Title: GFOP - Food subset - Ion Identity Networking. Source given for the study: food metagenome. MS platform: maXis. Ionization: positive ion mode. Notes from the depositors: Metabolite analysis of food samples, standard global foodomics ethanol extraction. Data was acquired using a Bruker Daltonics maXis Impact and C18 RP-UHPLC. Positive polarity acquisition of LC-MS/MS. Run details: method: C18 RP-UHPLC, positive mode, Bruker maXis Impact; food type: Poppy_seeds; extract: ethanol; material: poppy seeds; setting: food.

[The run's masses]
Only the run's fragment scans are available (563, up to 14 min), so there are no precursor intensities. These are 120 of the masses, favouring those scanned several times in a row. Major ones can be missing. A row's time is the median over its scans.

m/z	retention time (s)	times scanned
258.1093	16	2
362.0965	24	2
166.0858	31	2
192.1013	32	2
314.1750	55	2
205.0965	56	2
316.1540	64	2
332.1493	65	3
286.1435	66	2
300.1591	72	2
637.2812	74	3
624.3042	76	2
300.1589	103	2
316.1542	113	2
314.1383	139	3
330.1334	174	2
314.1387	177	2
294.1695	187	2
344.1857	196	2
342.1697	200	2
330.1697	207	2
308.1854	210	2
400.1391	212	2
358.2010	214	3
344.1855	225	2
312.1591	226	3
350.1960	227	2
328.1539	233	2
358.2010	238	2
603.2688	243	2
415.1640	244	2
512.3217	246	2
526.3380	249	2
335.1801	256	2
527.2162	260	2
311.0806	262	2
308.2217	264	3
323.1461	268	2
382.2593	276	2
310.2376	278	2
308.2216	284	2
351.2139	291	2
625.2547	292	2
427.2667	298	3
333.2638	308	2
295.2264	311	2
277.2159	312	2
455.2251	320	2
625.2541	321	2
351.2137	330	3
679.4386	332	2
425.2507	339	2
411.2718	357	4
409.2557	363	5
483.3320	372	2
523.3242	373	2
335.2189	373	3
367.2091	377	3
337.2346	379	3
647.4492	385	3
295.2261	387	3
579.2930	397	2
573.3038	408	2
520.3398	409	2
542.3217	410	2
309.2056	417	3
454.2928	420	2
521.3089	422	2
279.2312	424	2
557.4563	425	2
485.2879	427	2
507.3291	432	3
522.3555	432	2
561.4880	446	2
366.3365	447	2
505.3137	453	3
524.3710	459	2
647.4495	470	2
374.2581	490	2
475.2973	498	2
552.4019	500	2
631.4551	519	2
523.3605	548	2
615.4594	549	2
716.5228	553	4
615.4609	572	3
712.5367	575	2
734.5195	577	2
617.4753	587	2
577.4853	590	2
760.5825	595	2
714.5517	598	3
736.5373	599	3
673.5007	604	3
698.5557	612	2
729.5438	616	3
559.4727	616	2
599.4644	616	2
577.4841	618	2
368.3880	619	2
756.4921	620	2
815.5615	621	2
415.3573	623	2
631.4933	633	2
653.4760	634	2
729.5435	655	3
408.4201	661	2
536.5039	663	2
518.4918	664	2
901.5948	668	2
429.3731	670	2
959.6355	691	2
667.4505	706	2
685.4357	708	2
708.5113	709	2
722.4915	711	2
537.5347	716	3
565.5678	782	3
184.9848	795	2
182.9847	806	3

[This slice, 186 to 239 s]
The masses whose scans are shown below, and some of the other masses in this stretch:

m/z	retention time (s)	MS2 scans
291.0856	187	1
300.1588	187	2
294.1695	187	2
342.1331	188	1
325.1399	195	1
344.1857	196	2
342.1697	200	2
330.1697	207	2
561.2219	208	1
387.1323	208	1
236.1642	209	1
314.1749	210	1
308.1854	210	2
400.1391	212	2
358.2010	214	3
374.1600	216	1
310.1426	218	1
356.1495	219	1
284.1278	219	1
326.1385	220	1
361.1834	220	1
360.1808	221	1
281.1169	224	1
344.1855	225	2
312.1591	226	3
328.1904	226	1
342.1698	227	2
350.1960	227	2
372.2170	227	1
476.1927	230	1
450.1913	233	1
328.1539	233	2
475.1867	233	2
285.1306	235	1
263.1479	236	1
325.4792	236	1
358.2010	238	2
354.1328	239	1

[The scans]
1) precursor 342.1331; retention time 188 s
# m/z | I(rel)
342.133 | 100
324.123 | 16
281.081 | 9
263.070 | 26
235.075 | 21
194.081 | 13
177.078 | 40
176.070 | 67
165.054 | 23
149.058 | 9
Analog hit: 3-methyl-8,10,20,22-tetraoxa-3-azapentacyclo[15.7.0.0,.0,.0,]tetracosa-1(17),5,7(11),12,18,23-hexaen-14-one | CN1Cc2cc3c(cc2CCC(=O)c2cc4c(cc2C1)OCO4)OCO3 | [M+H]+ | delta -12.0000 | -C. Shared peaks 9, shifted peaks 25. So [M+H]+ of C19H19NO5. The scaffold is a hypothesis.
Peaks:
m/z 149.058 C9H9O2+
m/z 165.054 C9H9O3+
m/z 176.070 C10H10NO2+
m/z 177.078 C10H11NO2+•
m/z 194.081 C10H12NO3+
m/z 235.075 C16H11O2+
m/z 263.070 C17H11O3+
m/z 281.081 C17H13O4+
m/z 324.123 C19H18NO4+
m/z 342.133 C19H20NO5+ (precursor)

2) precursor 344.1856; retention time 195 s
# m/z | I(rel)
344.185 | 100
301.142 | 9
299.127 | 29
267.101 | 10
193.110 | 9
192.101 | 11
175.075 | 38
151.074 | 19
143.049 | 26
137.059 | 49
C20H26NO4+; most likely C20H26NO4 as [M]+. No structure assigned.
Structure candidates for C20H26NO4 [M]+, most likely first:
COc1cc(CC2c3cc(O)c(OC)cc3CC[N+]2(C)C)ccc1O (0.06)
Tembetarine, COc1ccc(CC2c3cc(O)c(OC)cc3CC[N+]2(C)C)cc1O (0.05)
COc1ccc(CC2c3cc(OC)c(O)cc3CC[N+]2(C)C)cc1O (0.04)
none of these (0.85)
Peaks:
m/z 137.059 C8H9O2+
m/z 143.049 C10H7O+
m/z 151.074 C9H11O2+
m/z 175.075 C11H11O2+
m/z 192.101 C11H14NO2+
m/z 193.110 C11H15NO2+•
m/z 267.101 C17H15O3+
m/z 299.127 C18H19O4+
m/z 301.142 C18H21O4+
m/z 344.185 C20H26NO4+ (precursor)

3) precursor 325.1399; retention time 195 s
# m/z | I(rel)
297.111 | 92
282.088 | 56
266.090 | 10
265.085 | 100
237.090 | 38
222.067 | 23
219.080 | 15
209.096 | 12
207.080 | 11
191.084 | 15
Probably not a sample metabolite as such: calcium adduct ion, CaC15H27NO2S+.

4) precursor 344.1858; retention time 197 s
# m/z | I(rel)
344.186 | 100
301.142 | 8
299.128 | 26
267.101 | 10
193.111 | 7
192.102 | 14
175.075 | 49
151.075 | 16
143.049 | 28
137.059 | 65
C20H26NO4+; most likely C20H26NO4 as [M]+. No structure assigned. Class: Isoquinolines and derivatives.
Structure candidates for C20H26NO4 [M]+, most likely first:
COc1cc(CC2c3cc(O)c(OC)cc3CC[N+]2(C)C)ccc1O (0.06)
Tembetarine, COc1ccc(CC2c3cc(O)c(OC)cc3CC[N+]2(C)C)cc1O (0.05)
COc1ccc(CC2c3cc(OC)c(O)cc3CC[N+]2(C)C)cc1O (0.04)
none of these (0.85)
Peaks:
m/z 137.059 C8H9O2+
m/z 143.049 C10H7O+
m/z 151.075 C9H11O2+
m/z 175.075 C11H11O2+
m/z 192.102 C11H14NO2+
m/z 267.101 C17H15O3+
m/z 299.128 C18H19O4+
m/z 301.142 C18H21O4+
m/z 344.186 C20H26NO4+ (precursor)

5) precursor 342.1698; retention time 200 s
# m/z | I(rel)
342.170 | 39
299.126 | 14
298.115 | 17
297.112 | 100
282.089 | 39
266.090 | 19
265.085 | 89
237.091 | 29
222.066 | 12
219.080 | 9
The ion is C20H24NO4+. Class: Aporphines.
Peaks:
m/z 222.066 C15H10O2+•
m/z 237.091 C16H13O2+
m/z 265.085 C17H13O3+
m/z 282.089 C17H14O4+•
m/z 297.112 C18H17O4+
m/z 299.126 C18H19O4+
m/z 342.170 C20H24NO4+ (precursor)

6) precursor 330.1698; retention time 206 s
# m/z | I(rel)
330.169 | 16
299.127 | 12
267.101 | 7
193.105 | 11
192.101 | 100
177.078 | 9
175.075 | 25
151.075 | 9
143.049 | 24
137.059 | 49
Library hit: Reticuline; C19H23NO4; [M+H]+; COc1ccc(CC2c3cc(O)c(OC)cc3CCN2C)cc1O.
Peaks:
m/z 137.059 C8H9O2+
m/z 143.049 C10H7O+
m/z 151.075 C9H11O2+
m/z 175.075 C11H11O2+
m/z 192.101 C11H14NO2+
m/z 267.101 C17H15O3+
m/z 299.127 C18H19O4+
m/z 330.169 C19H24NO4+ (precursor)

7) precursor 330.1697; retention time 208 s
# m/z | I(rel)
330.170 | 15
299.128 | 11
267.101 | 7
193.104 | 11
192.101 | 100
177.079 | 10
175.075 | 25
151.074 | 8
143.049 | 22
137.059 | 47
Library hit: Reticuline; C19H23NO4; [M+H]+; COc1ccc(CC2c3cc(O)c(OC)cc3CCN2C)cc1O.
Peaks:
m/z 137.059 C8H9O2+
m/z 143.049 C10H7O+
m/z 151.074 C9H11O2+
m/z 175.075 C11H11O2+
m/z 192.101 C11H14NO2+
m/z 267.101 C17H15O3+
m/z 299.128 C18H19O4+
m/z 330.170 C19H24NO4+ (precursor)

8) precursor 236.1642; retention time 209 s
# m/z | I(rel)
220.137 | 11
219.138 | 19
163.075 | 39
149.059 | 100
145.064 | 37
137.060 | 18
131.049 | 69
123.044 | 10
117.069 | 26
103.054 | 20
The ion is C14H22NO2+.
Peaks:
m/z 103.054 C8H7+
m/z 117.069 C9H9+
m/z 123.044 C7H7O2+
m/z 137.060 C8H9O2+
m/z 149.059 C9H9O2+
m/z 163.075 C10H11O2+
m/z 219.138 C14H19O2+

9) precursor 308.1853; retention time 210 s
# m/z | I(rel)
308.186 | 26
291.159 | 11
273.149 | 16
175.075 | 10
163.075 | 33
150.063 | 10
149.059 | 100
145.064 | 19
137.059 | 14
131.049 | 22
The ion is C17H26NO4+.
Peaks:
m/z 131.049 C9H7O+
m/z 137.059 C8H9O2+
m/z 145.064 C10H9O+
m/z 149.059 C9H9O2+
m/z 163.075 C10H11O2+
m/z 175.075 C11H11O2+
m/z 273.149 C17H21O3+
m/z 291.159 C17H23O4+
m/z 308.186 C17H26NO4+ (precursor)

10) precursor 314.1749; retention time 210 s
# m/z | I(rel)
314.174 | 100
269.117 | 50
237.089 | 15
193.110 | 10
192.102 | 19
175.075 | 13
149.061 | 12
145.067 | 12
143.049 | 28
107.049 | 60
[M]+ of C19H24NO3; a weak lead is Lotusine, COc1cc2c(cc1O)CC[N+](C)(C)C2Cc1ccc(O)cc1 or something close to it. Class: Isoquinolines and derivatives.
Structure candidates for C19H24NO3 [M]+, most likely first:
Lotusine, COc1cc2c(cc1O)CC[N+](C)(C)C2Cc1ccc(O)cc1 (0.07)
Oblongine, COc1ccc2c(c1O)C(Cc1ccc(O)cc1)[N+](C)(C)CC2 (0.04)
none of these (0.89)
Peaks:
m/z 107.049 C7H7O+
m/z 143.049 C10H7O+
m/z 175.075 C11H11O2+
m/z 192.102 C11H14NO2+
m/z 193.110 C11H15NO2+•
m/z 269.117 C17H17O3+
m/z 314.174 C19H24NO3+ (precursor)

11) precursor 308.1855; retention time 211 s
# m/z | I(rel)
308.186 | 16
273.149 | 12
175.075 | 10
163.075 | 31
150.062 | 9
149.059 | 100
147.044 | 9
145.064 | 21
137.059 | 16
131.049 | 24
The ion is C17H26NO4+.
Peaks:
m/z 131.049 C9H7O+
m/z 137.059 C8H9O2+
m/z 145.064 C10H9O+
m/z 147.044 C9H7O2+
m/z 149.059 C9H9O2+
m/z 163.075 C10H11O2+
m/z 175.075 C11H11O2+
m/z 273.149 C17H21O3+
m/z 308.186 C17H26NO4+ (precursor)

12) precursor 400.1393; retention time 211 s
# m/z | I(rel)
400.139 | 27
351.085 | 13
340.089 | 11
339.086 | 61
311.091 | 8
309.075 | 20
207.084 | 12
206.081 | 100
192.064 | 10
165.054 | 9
[M+H]+ of C21H21NO7; best candidate, uncertain: Narcotoline, COc1ccc2c(c1OC)C(=O)OC2C1c2c(cc3c(c2O)OCO3)CCN1C.
Structure candidates for C21H21NO7 [M+H]+, most likely first:
Narcotoline, COc1ccc2c(c1OC)C(=O)OC2C1c2c(cc3c(c2O)OCO3)CCN1C (0.54)
COc1ccc2c(c1O)C(=O)OC2C1c2c(cc3c(c2OC)OCO3)CCN1C (0.03)
none of these (0.43)
Peaks:
m/z 165.054 C9H9O3+
m/z 192.064 C10H10NO3+
m/z 206.081 C11H12NO3+
m/z 309.075 C18H13O5+
m/z 311.091 C18H15O5+
m/z 339.086 C19H15O6+
m/z 351.085 C20H15O6+
m/z 400.139 C21H22NO7+ (precursor)

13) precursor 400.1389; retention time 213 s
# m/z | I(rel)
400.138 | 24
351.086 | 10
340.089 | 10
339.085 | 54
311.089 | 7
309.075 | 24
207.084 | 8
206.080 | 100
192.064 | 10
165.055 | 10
[M+H]+ of C21H21NO7; best candidate, uncertain: Narcotoline, COc1ccc2c(c1OC)C(=O)OC2C1c2c(cc3c(c2O)OCO3)CCN1C.
Structure candidates for C21H21NO7 [M+H]+, most likely first:
Narcotoline, COc1ccc2c(c1OC)C(=O)OC2C1c2c(cc3c(c2O)OCO3)CCN1C (0.54)
COc1ccc2c(c1O)C(=O)OC2C1c2c(cc3c(c2OC)OCO3)CCN1C (0.03)
none of these (0.43)
Peaks:
m/z 165.055 C9H9O3+
m/z 192.064 C10H10NO3+
m/z 206.080 C11H12NO3+
m/z 309.075 C18H13O5+
m/z 339.085 C19H15O6+
m/z 351.086 C20H15O6+
m/z 400.138 C21H22NO7+ (precursor)

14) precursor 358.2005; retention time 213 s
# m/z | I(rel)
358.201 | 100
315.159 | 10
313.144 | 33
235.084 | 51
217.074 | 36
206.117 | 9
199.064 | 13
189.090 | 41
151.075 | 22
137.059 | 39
Ion formula probably C21H28NO4+.
Peaks:
m/z 137.059 C8H9O2+
m/z 151.075 C9H11O2+
m/z 189.090 C12H13O2+
m/z 206.117 C12H16NO2+
m/z 235.084 C12H13NO4+•
m/z 313.144 C19H21O4+
m/z 315.159 C19H23O4+
m/z 358.201 C21H28NO4+ (precursor)

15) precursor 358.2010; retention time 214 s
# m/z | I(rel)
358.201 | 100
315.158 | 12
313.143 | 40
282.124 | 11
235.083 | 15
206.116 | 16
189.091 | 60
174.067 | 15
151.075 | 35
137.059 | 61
C21H28NO4+; most likely C21H28NO4 as [M]+. No structure assigned. Class: Isoquinolines and derivatives.
Structure candidates for C21H28NO4 [M]+, most likely first:
COc1ccc(CC2c3cc(OC)c(OC)cc3CC[N+]2(C)C)cc1O (0.28)
COc1cc(CC2c3cc(OC)c(OC)cc3CC[N+]2(C)C)ccc1O (in silico) (0.06)
none of these (0.66)
Peaks:
m/z 137.059 C8H9O2+
m/z 151.075 C9H11O2+
m/z 174.067 C11H10O2+•
m/z 189.091 C12H13O2+
m/z 206.116 C12H16NO2+
m/z 235.083 C12H13NO4+•
m/z 282.124 C18H18O3+•
m/z 313.143 C19H21O4+
m/z 315.158 C19H23O4+
m/z 358.201 C21H28NO4+ (precursor)

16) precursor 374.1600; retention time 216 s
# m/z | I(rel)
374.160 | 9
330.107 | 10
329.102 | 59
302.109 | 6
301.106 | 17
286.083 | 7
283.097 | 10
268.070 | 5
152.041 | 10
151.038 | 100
Mass differences fit C2H7N to 329.102, C3H9NO2 to 283.097. Formula candidates: C20H24NO6+, score 0.87. If C20H24NO6+: assigned ions: 329.102 C18H17O6+, 301.106 C17H17O5+, 283.097 C17H15O4+, 151.038 C8H7O3+.

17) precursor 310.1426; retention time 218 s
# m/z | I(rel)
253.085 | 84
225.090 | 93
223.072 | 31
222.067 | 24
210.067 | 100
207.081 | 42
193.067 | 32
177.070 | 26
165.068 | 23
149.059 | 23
The ion is C19H20NO3+.
Peaks:
m/z 149.059 C9H9O2+
m/z 177.070 C14H9+
m/z 207.081 C15H11O+
m/z 210.067 C14H10O2+•
m/z 222.067 C15H10O2+•
m/z 225.090 C15H13O2+
m/z 253.085 C16H13O3+

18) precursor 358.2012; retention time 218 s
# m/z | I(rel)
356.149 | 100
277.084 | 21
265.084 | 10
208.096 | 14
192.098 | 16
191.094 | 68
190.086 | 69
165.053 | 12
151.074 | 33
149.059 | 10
Ion formula probably C21H28NO4+.
Peaks:
m/z 149.059 C9H9O2+
m/z 165.053 C9H9O3+
m/z 190.086 C11H12NO2+
m/z 191.094 C11H13NO2+•
m/z 208.096 C11H14NO3+

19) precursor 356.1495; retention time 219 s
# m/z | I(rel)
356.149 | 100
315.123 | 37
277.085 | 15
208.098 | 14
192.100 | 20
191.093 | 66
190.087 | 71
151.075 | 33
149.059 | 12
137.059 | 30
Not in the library, but it fragments like 3-methyl-8,10,20,22-tetraoxa-3-azapentacyclo[15.7.0.0,.0,.0,]tetracosa-1(17),5,7(11),12,18,23-hexaen-14-one (CN1Cc2cc3c(cc2CCC(=O)c2cc4c(cc2C1)OCO4)OCO3) offset by +2.0157 = +H2. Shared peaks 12, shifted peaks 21. Likely C20H21NO5, observed as [M+H]+. Likely change: two more hydrogens (a reduced form). Treat the relationship as a lead only.
Peaks:
m/z 137.059 C8H9O2+
m/z 149.059 C9H9O2+
m/z 151.075 C9H11O2+
m/z 190.087 C11H12NO2+
m/z 191.093 C11H13NO2+•
m/z 277.085 C18H13O3+
m/z 356.149 C20H22NO5+ (precursor)

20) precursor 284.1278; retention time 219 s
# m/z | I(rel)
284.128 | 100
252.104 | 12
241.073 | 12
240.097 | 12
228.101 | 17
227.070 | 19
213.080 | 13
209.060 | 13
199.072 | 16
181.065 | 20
C17H18NO3+; most likely C17H17NO3 as [M+H]+. No structure assigned.
Structure candidates for C17H17NO3 [M+H]+, most likely first:
Morphinone, CN1CCC23c4c5ccc(O)c4OC2C(=O)C=CC3C1C5 (0.47)
Sinoracutine, COc1ccc2c(c1O)C13CCN(C)C1C(=O)C=C3C=C2 (0.11)
CN1CCC23C4=CCC(=O)C2Oc2c(O)ccc(c23)CC41 (0.05)
none of these (0.37)
Peaks:
m/z 181.065 C13H9O+
m/z 209.060 C14H9O2+
m/z 227.070 C14H11O3+
m/z 228.101 C14H14NO2+
m/z 241.073 C14H11NO3+•
m/z 284.128 C17H18NO3+ (precursor)

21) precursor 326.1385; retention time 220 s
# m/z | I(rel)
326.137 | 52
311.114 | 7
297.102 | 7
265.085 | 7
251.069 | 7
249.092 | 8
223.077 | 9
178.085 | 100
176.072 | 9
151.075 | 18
C19H20NO4+; most likely C19H19NO4 as [M+H]+. No structure assigned.
Structure candidates for C19H19NO4 [M+H]+, most likely first:
Cheilanthifoline, COc1cc2c(cc1O)C1Cc3ccc4c(c3CN1CC2)OCO4 (0.24)
HY-N5109, COc1cc2c(cc1O)CCN1Cc3c(ccc4c3OCO4)CC21 (0.21)
COc1cc2c(cc1O)C1Cc3c(cc4cc3OCO4)CN1CC2 (0.04)
COc1cc2c(cc1O)C1Cc3cc4c(cc3CN1CC2)OCO4 (0.04)
none of these (0.47)
Peaks:
m/z 151.075 C9H11O2+
m/z 178.085 C10H12NO2+
m/z 251.069 C16H11O3+
m/z 265.085 C17H13O3+
m/z 326.137 C19H20NO4+ (precursor)

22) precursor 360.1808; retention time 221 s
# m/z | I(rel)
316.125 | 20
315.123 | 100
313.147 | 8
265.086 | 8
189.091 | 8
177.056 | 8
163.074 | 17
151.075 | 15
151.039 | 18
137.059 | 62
Ion formula probably C20H26NO5+.
Peaks:
m/z 137.059 C8H9O2+
m/z 151.039 C8H7O3+
m/z 151.075 C9H11O2+
m/z 189.091 C12H13O2+
m/z 265.086 C17H13O3+
m/z 315.123 C18H19O5+

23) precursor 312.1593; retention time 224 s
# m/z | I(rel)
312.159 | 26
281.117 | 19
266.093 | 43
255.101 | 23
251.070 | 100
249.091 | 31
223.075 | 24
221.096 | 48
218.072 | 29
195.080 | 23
The ion is C19H22NO3+.
Peaks:
m/z 195.080 C14H11O+
m/z 218.072 C16H10O+•
m/z 221.096 C16H13O+
m/z 223.075 C15H11O2+
m/z 249.091 C17H13O2+
m/z 255.101 C16H15O3+
m/z 266.093 C17H14O3+•
m/z 281.117 C18H17O3+
m/z 312.159 C19H22NO3+ (precursor)

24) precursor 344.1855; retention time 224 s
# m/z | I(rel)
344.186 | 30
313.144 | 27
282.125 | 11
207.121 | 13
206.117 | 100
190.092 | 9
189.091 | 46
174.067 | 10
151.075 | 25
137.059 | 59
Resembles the [M+H]+ spectrum of Laudanosine (COc1ccc(CC2c3cc(OC)c(OC)cc3CCN2C)cc1OC, m/z 358.2013); the precursor differs by -CH2. 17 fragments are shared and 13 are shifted. Formula C20H25NO4, [M+H]+. Probably one CH2 fewer (demethylated form or lower homolog); the site is not known. The formula is firmer than the structure.
Peaks:
m/z 137.059 C8H9O2+
m/z 151.075 C9H11O2+
m/z 174.067 C11H10O2+•
m/z 189.091 C12H13O2+
m/z 206.117 C12H16NO2+
m/z 282.125 C18H18O3+•
m/z 313.144 C19H21O4+
m/z 344.186 C20H26NO4+ (precursor)

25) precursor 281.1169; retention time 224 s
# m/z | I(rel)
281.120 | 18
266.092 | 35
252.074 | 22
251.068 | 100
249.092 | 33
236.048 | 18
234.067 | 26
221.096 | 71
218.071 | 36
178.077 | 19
C18H17O3+; most likely C18H16O3 as [M+H]+. No structure assigned.
Peaks:
m/z 178.077 C14H10+•
m/z 218.071 C16H10O+•
m/z 221.096 C16H13O+
m/z 234.067 C16H10O2+•
m/z 251.068 C16H11O3+
m/z 266.092 C17H14O3+•

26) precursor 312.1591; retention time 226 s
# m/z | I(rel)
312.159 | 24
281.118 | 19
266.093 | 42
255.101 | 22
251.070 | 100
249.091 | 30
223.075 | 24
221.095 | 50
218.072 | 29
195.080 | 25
The ion is C19H22NO3+.
Peaks:
m/z 195.080 C14H11O+
m/z 218.072 C16H10O+•
m/z 221.095 C16H13O+
m/z 223.075 C15H11O2+
m/z 249.091 C17H13O2+
m/z 255.101 C16H15O3+
m/z 266.093 C17H14O3+•
m/z 281.118 C18H17O3+
m/z 312.159 C19H22NO3+ (precursor)

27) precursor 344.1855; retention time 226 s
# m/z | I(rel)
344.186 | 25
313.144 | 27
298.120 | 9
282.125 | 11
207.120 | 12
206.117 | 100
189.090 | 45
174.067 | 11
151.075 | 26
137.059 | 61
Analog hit: Laudanosine | COc1ccc(CC2c3cc(OC)c(OC)cc3CCN2C)cc1OC | [M+H]+ | delta -14.0157 | -CH2. (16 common, 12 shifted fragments) That gives C20H25NO4 ([M+H]+). Probably one CH2 fewer (demethylated form or lower homolog); the site is not known. The scaffold is a hypothesis.
Peaks:
m/z 137.059 C8H9O2+
m/z 151.075 C9H11O2+
m/z 174.067 C11H10O2+•
m/z 189.090 C12H13O2+
m/z 206.117 C12H16NO2+
m/z 282.125 C18H18O3+•
m/z 313.144 C19H21O4+
m/z 344.186 C20H26NO4+ (precursor)

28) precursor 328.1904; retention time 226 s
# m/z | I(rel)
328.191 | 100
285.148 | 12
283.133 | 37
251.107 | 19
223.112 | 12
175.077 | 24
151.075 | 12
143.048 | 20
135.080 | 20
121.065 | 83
The ion is C20H26NO3+.
Peaks:
m/z 121.065 C8H9O+
m/z 135.080 C9H11O+
m/z 143.048 C10H7O+
m/z 151.075 C9H11O2+
m/z 223.112 C16H15O+
m/z 251.107 C17H15O2+
m/z 283.133 C18H19O3+
m/z 285.148 C18H21O3+
m/z 328.191 C20H26NO3+ (precursor)

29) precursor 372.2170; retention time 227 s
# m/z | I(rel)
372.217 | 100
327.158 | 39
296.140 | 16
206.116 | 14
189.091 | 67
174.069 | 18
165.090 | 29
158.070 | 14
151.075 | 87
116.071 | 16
The ion is C22H30NO4+.
Peaks:
m/z 116.071 C5H10NO2+
m/z 151.075 C9H11O2+
m/z 189.091 C12H13O2+
m/z 296.140 C19H20O3+•
m/z 327.158 C20H23O4+
m/z 372.217 C22H30NO4+ (precursor)

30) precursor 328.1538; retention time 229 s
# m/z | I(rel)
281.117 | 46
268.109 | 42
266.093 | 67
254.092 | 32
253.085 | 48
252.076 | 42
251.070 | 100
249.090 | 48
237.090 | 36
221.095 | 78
The ion is C19H22NO4+.
Peaks:
m/z 221.095 C16H13O+
m/z 237.090 C16H13O2+
m/z 249.090 C17H13O2+
m/z 251.070 C16H11O3+
m/z 252.076 C16H12O3+•
m/z 253.085 C16H13O3+
m/z 254.092 C16H14O3+•
m/z 266.093 C17H14O3+•
m/z 268.109 C17H16O3+•
m/z 281.117 C18H17O3+

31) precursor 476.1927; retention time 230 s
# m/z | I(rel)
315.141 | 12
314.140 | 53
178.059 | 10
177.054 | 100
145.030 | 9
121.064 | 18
The ion is C24H30NO9+. Class: Organooxygen compounds.
Peaks:
m/z 121.064 C8H9O+
m/z 177.054 C10H9O3+

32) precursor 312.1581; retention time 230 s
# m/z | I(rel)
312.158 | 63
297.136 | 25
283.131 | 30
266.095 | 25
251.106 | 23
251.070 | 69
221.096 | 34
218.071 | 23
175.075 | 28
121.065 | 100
C19H22NO3+; most likely C19H21NO3 as [M+H]+. No structure assigned.
Structure candidates for C19H21NO3 [M+H]+, most likely first:
Pronuciferine, COc1cc2c3c(c1OC)C1(C=CC(=O)C=C1)CC3N(C)CC2 (0.12)
none of these (0.88)
Peaks:
m/z 121.065 C8H9O+
m/z 175.075 C11H11O2+
m/z 218.071 C16H10O+•
m/z 221.096 C16H13O+
m/z 251.106 C17H15O2+
m/z 266.095 C17H14O3+•
m/z 283.131 C18H19O3+
m/z 297.136 C18H19NO3+•
m/z 312.158 C19H22NO3+ (precursor)

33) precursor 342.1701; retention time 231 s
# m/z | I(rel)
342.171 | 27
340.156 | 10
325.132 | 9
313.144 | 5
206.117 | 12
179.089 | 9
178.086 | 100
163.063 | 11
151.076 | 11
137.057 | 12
The ion is C20H24NO4+. Class: Protoberberine alkaloids and derivatives.
Peaks:
m/z 151.076 C9H11O2+
m/z 163.063 C9H9NO2+•
m/z 178.086 C10H12NO2+
m/z 206.117 C12H16NO2+
m/z 313.144 C19H21O4+
m/z 342.171 C20H24NO4+ (precursor)

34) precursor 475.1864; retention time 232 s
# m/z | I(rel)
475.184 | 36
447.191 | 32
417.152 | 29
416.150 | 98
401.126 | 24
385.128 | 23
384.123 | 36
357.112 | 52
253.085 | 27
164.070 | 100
Ion formula probably C27H27N2O6+.
Peaks:
m/z 164.070 C9H10NO2+
m/z 253.085 C16H13O3+
m/z 357.112 C23H17O4+
m/z 384.123 C24H18NO4+
m/z 385.128 C24H19NO4+•
m/z 416.150 C25H22NO5+
m/z 447.191 C26H27N2O5+
m/z 475.184 C27H27N2O6+ (precursor)

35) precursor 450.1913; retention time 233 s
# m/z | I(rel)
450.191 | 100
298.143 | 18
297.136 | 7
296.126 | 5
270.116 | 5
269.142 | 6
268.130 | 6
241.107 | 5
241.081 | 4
Ion formula probably C26H28NO6+.
Structure candidates for C26H27NO6 [M+H]+, most likely first:
COc1ccc2c3c1OC1C(OC(=O)C(O)c4ccccc4)=CCC4(O)C(C2)N(C)CCC314 (0.16)
CN1CCC23c4c5ccc(CO)c4OC2C(OC(=O)C(O)c2ccccc2)=CCC3(O)C1C5 (0.11)
CN1CCCC23c4c5ccc(O)c4OC2C(OC(=O)C(O)c2ccccc2)=CCC3(O)C1C5 (0.03)
none of these (0.70)
Peaks:
m/z 241.107 C12H17O5+
m/z 268.130 C14H20O5+•
m/z 296.126 C18H18NO3+
m/z 297.136 C18H19NO3+•
m/z 298.143 C18H20NO3+
m/z 450.191 C26H28NO6+ (precursor)

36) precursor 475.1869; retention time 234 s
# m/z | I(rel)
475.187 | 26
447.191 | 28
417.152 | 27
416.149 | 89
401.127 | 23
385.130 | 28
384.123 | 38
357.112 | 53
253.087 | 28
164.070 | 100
Ion formula probably C27H27N2O6+.
Peaks:
m/z 164.070 C9H10NO2+
m/z 253.087 C19H11N+•
m/z 357.112 C23H17O4+
m/z 384.123 C24H18NO4+
m/z 416.149 C25H22NO5+
m/z 447.191 C26H27N2O5+
m/z 475.187 C27H27N2O6+ (precursor)

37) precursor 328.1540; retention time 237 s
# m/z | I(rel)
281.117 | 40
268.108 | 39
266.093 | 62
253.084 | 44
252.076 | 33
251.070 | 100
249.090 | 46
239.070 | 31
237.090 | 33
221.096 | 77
The ion is C19H22NO4+.
Peaks:
m/z 221.096 C16H13O+
m/z 237.090 C16H13O2+
m/z 239.070 C15H11O3+
m/z 249.090 C17H13O2+
m/z 251.070 C16H11O3+
m/z 252.076 C16H12O3+•
m/z 253.084 C16H13O3+
m/z 266.093 C17H14O3+•
m/z 268.108 C17H16O3+•
m/z 281.117 C18H17O3+

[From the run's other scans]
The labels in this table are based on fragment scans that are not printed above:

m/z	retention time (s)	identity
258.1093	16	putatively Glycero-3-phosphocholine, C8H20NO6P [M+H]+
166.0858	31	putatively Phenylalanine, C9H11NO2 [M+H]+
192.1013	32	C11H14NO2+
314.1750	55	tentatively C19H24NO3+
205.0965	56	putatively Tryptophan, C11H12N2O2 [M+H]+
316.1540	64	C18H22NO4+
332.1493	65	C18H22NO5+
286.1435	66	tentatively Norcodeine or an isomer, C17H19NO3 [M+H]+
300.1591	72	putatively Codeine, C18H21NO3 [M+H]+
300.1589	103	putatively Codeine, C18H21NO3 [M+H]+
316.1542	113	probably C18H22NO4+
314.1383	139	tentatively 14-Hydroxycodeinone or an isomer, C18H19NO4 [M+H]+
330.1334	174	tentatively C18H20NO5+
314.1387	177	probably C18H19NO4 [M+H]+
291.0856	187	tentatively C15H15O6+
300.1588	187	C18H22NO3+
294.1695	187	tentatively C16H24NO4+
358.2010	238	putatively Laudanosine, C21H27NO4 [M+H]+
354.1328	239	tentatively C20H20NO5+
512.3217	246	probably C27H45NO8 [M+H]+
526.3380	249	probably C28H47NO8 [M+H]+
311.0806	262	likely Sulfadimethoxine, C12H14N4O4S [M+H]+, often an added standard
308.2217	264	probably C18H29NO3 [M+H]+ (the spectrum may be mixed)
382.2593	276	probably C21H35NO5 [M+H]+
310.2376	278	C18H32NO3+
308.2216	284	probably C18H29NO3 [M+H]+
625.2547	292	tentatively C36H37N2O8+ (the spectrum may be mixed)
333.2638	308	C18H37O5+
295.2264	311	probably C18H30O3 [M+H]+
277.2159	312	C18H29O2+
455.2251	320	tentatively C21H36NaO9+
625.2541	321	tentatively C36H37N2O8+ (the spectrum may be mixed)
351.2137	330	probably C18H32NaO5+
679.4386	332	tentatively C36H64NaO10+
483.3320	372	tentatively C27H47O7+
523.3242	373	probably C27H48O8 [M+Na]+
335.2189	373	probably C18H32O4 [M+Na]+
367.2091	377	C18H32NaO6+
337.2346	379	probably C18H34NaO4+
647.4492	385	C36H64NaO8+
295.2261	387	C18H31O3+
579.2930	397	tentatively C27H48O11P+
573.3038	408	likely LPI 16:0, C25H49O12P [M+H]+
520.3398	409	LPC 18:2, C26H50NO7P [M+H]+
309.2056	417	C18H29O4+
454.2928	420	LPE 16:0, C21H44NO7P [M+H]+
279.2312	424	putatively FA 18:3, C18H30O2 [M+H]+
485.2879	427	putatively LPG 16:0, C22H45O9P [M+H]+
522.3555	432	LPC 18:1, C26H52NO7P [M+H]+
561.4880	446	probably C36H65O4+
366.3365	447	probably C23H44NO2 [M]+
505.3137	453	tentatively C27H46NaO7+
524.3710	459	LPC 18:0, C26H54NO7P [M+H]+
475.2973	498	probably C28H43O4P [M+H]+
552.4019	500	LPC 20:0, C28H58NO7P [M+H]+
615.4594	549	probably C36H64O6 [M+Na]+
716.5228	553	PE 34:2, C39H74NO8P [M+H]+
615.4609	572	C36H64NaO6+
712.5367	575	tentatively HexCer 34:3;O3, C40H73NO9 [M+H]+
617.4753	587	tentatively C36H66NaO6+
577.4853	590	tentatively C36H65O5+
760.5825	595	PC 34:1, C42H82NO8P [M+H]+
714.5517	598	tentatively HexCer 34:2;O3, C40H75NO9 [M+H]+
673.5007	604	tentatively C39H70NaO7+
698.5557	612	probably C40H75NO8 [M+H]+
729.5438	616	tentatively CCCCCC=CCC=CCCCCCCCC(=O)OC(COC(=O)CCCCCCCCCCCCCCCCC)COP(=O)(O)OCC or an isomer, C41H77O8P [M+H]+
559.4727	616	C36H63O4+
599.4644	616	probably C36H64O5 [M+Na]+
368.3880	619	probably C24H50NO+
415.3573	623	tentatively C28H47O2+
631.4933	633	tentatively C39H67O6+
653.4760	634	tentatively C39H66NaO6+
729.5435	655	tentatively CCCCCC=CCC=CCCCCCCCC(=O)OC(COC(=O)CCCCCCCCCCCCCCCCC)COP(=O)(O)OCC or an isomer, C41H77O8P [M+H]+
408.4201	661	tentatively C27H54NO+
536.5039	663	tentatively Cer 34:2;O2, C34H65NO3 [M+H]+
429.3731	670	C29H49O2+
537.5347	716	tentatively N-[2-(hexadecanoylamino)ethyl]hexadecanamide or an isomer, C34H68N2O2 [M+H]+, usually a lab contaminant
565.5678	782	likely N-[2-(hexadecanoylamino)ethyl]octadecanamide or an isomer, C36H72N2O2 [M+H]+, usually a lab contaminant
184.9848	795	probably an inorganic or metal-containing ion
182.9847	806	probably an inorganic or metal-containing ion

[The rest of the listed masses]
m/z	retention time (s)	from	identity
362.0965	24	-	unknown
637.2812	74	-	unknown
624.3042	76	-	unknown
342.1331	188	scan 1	probably C19H19NO5 [M+H]+
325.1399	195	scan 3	probably a calcium adduct ion
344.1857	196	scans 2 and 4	probably C20H26NO4 [M]+
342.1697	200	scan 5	C20H24NO4+
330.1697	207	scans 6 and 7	putatively Reticuline, C19H23NO4 [M+H]+
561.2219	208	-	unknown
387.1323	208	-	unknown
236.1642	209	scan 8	C14H22NO2+
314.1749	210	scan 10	tentatively Lotusine or an isomer, C19H24NO3 [M]+
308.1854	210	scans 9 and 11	C17H26NO4+
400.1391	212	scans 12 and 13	tentatively Narcotoline, C21H21NO7 [M+H]+
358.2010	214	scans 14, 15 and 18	probably C21H28NO4 [M]+
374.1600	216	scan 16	unknown
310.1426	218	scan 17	C19H20NO3+
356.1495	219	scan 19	probably C20H21NO5 [M+H]+
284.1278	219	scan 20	probably C17H17NO3 [M+H]+
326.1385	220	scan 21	probably C19H19NO4 [M+H]+
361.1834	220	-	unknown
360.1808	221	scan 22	tentatively C20H26NO5+
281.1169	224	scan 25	probably C18H16O3 [M+H]+
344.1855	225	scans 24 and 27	probably C20H25NO4 [M+H]+
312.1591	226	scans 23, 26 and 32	probably C19H21NO3 [M+H]+
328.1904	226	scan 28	C20H26NO3+
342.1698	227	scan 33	C20H24NO4+
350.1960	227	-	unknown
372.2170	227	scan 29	C22H30NO4+
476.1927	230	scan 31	C24H30NO9+
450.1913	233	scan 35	tentatively C26H28NO6+
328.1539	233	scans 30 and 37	C19H22NO4+
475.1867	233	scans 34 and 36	tentatively C27H27N2O6+
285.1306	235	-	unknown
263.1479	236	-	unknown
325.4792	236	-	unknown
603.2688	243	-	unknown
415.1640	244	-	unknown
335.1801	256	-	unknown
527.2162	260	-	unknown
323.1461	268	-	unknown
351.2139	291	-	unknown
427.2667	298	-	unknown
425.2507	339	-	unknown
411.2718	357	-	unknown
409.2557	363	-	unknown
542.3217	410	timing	probably [M+Na]+ of the molecule that gives 520.3398 (LPC 18:2)
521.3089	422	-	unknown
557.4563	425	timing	probably [2M+H]+ of the molecule that gives 279.2312 (putatively FA 18:3)
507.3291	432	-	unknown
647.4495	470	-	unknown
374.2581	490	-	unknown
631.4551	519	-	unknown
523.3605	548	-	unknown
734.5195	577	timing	probably [M+Na]+ of the molecule that gives 712.5367 (tentatively HexCer 34:3;O3)
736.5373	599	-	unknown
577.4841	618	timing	probably [M+H]+ of the molecule that gives 599.4644 (C36H64O5)
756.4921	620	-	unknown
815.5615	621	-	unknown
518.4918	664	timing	probably [M+H-H2O]+ of the molecule that gives 536.5039 (tentatively Cer 34:2;O2)
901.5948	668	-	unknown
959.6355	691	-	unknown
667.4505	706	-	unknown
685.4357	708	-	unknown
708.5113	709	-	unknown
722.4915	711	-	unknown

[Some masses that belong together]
- At 409 s, 2 masses probably come from one molecule, LPC 18:2 (C26H50NO7P): 520.3398 [M+H]+ and 542.3217 [M+Na]+.
- At 424 s, 2 masses probably come from one molecule, putatively FA 18:3 (C18H30O2): 279.2312 [M+H]+ and 557.4563 [2M+H]+.
- At 575 s, 2 masses probably come from one molecule, tentatively HexCer 34:3;O3 (C40H73NO9): 712.5367 [M+H]+ and 734.5195 [M+Na]+.
- At 616 s, 2 masses probably come from one molecule, C36H64O5: 599.4644 [M+Na]+ and 577.4841 [M+H]+.
- At 663 s, 2 masses probably come from one molecule, tentatively Cer 34:2;O2 (C34H65NO3): 536.5039 [M+H]+ and 518.4918 [M+H-H2O]+.